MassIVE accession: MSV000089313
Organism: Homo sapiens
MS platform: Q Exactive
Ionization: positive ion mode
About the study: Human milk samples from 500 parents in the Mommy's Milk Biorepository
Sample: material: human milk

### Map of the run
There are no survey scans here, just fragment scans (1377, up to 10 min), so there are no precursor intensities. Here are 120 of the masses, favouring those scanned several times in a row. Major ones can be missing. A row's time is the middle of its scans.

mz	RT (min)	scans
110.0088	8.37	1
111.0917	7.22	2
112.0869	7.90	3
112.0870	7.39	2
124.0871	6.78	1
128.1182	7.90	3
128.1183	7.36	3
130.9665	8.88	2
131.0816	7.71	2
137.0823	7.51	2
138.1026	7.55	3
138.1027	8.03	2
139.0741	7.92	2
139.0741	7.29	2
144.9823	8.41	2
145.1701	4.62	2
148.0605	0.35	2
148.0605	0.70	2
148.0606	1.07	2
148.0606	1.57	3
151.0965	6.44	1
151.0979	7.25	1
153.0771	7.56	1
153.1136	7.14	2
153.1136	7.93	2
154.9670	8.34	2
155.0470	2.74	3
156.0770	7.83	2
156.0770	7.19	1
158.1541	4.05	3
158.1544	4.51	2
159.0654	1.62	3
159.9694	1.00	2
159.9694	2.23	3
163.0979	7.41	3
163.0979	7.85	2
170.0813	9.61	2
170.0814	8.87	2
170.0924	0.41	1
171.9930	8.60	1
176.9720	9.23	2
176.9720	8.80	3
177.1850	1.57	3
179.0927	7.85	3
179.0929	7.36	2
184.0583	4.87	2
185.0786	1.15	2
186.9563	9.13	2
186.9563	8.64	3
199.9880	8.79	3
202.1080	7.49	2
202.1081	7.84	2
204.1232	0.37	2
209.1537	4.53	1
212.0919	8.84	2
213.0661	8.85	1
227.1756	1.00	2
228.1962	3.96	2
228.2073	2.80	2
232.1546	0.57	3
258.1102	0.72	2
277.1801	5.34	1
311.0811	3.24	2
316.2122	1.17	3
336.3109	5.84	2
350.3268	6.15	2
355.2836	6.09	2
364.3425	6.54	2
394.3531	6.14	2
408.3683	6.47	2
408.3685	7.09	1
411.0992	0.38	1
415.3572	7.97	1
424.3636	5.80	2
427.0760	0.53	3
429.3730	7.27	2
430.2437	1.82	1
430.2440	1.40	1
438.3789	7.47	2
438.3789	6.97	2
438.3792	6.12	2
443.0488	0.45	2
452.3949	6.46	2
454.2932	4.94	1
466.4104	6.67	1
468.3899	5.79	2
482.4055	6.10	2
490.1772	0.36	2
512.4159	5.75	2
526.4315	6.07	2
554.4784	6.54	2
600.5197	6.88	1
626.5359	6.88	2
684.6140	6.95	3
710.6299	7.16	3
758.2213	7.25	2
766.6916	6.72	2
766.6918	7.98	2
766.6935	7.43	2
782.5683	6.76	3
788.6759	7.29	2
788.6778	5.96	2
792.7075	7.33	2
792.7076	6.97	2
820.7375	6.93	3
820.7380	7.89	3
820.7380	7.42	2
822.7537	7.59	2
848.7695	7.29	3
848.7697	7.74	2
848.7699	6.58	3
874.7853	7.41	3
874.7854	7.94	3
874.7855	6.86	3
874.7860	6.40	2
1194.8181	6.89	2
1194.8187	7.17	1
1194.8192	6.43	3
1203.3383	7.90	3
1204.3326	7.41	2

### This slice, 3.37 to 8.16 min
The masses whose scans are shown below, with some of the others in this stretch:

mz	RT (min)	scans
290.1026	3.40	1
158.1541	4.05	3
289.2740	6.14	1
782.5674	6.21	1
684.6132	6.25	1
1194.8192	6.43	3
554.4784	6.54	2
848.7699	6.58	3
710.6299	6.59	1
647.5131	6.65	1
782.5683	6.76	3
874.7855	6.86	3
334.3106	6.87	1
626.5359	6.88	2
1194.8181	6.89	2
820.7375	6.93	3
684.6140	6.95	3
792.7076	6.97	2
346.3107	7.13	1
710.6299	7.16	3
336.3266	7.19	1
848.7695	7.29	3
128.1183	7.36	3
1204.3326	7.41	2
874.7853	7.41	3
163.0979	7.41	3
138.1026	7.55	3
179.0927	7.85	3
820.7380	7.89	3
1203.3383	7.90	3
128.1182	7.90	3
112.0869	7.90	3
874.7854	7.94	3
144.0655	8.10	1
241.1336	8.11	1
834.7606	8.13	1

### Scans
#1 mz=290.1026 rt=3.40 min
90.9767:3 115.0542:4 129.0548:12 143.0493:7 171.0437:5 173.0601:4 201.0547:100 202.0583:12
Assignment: Composition C15H16NO5+; not identified further. Estimated probability 0.99.
Fragment ions: 201.0547 C12H9O3+ (loss of C3H7NO2) | 173.0601 C11H9O2+ (loss of C4H7NO3) | 171.0437 C11H7O2+ (loss of C4H9NO3) | 143.0493 C10H7O+ (loss of C5H9NO4) | 129.0548 C6H9O3+ (loss of C9H7NO2)

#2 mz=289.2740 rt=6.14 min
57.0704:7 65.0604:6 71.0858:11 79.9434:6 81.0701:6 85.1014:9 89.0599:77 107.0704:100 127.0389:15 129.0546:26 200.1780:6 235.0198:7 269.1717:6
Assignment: Likely formula C17H36O3 ([M+H]+, ion C17H37O3+). Estimated probability 0.97.
Fragment ions: 107.0704 C4H11O3+ (loss of C13H26) | 85.1014 C6H13+ | 81.0701 C6H9+ | 71.0858 C5H11+ | 57.0704 C4H9+
Ranked candidates for C17H36O3 [M+H]+: 41% 2-(2-tridecoxyethoxy)ethanol, CCCCCCCCCCCCCOCCOCCO | 4% 2-[2-(11-methyldodecoxy)ethoxy]ethanol, CC(C)CCCCCCCCCCOCCOCCO | 55% something else

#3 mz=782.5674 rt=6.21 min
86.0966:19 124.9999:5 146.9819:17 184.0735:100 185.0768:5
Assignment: Composition C42H82NNaO8P+; not identified further. Estimated probability 0.95.
Fragment ions: 146.9819 C2H5NaO4P+ | 86.0966 C5H12N+

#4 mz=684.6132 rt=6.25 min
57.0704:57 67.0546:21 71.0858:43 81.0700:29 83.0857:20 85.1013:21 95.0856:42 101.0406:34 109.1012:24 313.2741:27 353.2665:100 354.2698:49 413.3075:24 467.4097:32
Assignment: Lipid: TG 38:0 (C41H78O6, [M+NH4]+).
Fragment ions: 467.4097 C29H55O4+ | 313.2741 C19H37O3+ | 109.1012 C8H13+ | 95.0856 C7H11+ | 85.1013 C6H13+ | 83.0857 C6H11+ | 81.0700 C6H9+ | 71.0858 C5H11+ | 67.0546 C5H7+ | 57.0704 C4H9+

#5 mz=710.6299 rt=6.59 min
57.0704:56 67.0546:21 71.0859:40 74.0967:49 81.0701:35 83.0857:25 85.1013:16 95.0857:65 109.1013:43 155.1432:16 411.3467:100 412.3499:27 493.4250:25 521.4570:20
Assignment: Composition C43H84NO6+; not identified further. Estimated probability 0.99.
Fragment ions: 521.4570 C33H61O4+ (loss of C10H23NO2) | 493.4250 C31H57O4+ | 411.3467 C25H47O4+ | 155.1432 C10H19O+ | 109.1013 C8H13+ | 95.0857 C7H11+ | 85.1013 C6H13+ | 83.0857 C6H11+ | 81.0701 C6H9+ | 71.0859 C5H11+ | 67.0546 C5H7+ | 57.0704 C4H9+

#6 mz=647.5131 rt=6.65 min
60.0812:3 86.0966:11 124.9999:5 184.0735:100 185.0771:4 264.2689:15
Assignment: Fragments are those of a sphingomyelin. Mass fits SM 30:1;O2, C35H71N2O6P, as [M+H]+.
Fragment ions: 264.2689 C18H34N+ | 184.0735 C5H15NO4P+ | 124.9999 C2H6O4P+ | 86.0966 C5H12N+

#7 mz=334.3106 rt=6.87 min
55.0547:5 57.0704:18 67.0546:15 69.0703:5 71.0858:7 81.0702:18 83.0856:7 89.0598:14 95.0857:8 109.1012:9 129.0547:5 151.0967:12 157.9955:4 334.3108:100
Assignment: Composition C22H40NO+; not identified further. Estimated probability 1.00. Class: Fatty Acyls.
Fragment ions: 334.3108 precursor | 109.1012 C8H13+ | 95.0857 C7H11+ | 83.0856 C6H11+ | 81.0702 C6H9+ | 71.0858 C5H11+ | 69.0703 C5H9+ | 67.0546 C5H7+ | 57.0704 C4H9+ | 55.0547 C4H7+

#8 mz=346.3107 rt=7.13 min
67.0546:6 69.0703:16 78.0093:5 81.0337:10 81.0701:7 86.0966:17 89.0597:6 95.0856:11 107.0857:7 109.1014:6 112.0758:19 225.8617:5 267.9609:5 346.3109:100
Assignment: Ion formula probably C23H40NO+. Estimated probability 0.76.
Fragment ions: 346.3109 precursor | 112.0758 C6H10NO+ | 109.1014 C8H13+ | 107.0857 C8H11+ | 95.0856 C7H11+ | 86.0966 C5H12N+ | 81.0701 C6H9+ | 81.0337 C5H5O+ | 69.0703 C5H9+ | 67.0546 C5H7+

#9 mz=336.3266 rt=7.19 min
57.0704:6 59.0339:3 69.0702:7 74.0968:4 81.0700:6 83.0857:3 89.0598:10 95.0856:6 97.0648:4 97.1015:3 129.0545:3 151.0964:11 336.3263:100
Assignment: Ion formula probably C22H42NO+. This spectrum alone may not be enough to confirm it. Estimated probability 0.68.
Fragment ions: 336.3263 precursor | 97.1015 C7H13+ | 97.0648 C6H9O+ | 95.0856 C7H11+ | 83.0857 C6H11+ | 81.0700 C6H9+ | 74.0968 C4H12N+ | 69.0702 C5H9+ | 57.0704 C4H9+

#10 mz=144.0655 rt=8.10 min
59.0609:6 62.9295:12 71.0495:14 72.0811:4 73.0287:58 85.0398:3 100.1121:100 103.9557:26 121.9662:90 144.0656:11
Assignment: Composition C6H10NO3+; not identified further. This ion alone may not settle the call. Much of the strong signal is not assigned to this ion.

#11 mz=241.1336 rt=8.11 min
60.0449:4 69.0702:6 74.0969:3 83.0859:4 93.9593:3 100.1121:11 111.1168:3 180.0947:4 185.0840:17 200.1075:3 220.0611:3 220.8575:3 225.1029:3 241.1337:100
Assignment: Ion formula probably C15H17N2O+. Estimated probability 0.77.
Fragment ions: 241.1337 precursor | 225.1029 C14H13N2O+ (loss of CH4) | 200.1075 C13H14NO+ (loss of C2H3N) | 185.0840 C12H11NO+• | 83.0859 C6H11+ (loss of C9H6N2O) | 69.0702 C5H9+ (loss of C10H8N2O) | 60.0449 C2H6NO+ (loss of C13H11N)

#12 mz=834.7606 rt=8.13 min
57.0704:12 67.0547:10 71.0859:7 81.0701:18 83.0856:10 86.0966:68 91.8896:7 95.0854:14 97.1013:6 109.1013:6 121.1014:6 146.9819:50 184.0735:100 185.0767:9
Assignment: Low-mass fragments fit 121.1014 C9H13+, 109.1013 C8H13+, 97.1013 C7H13+, 95.0854 C7H11+, 86.0966 C5H12N+, 83.0856 C6H11+, 81.0701 C6H9+, 71.0859 C5H11+, 67.0547 C5H7+, 57.0704 C4H9+.

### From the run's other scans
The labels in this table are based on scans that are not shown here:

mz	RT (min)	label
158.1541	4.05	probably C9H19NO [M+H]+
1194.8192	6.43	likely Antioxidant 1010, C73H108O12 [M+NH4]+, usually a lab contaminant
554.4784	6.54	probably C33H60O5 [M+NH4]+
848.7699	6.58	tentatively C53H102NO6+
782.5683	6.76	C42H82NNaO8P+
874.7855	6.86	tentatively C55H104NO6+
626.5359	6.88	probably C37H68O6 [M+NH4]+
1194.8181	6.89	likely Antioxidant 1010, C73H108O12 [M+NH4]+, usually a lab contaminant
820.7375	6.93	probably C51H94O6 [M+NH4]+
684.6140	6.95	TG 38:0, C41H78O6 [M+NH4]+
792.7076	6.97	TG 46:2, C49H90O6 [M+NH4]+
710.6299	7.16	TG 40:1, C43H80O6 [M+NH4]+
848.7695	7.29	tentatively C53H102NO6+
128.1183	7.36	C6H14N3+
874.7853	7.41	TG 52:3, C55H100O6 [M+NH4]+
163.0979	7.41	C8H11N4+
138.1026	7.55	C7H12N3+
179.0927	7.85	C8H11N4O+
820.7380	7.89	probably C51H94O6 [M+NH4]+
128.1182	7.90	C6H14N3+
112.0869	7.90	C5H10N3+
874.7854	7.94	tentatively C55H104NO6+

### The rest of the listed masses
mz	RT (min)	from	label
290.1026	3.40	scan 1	C15H16NO5+
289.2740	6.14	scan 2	probably C17H36O3 [M+H]+
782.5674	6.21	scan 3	C42H82NNaO8P+
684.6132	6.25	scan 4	TG 38:0, C41H78O6 [M+NH4]+
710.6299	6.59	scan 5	C43H84NO6+
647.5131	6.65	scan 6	SM 30:1;O2, C35H71N2O6P [M+H]+
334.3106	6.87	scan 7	C22H40NO+
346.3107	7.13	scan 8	tentatively C23H40NO+
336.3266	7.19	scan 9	tentatively C22H42NO+
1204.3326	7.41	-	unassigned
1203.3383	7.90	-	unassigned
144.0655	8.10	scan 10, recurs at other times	probably C6H10NO3+ (the spectrum may be mixed) (perhaps background, or a peak's tail)
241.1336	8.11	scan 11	tentatively C15H17N2O+
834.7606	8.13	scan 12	unassigned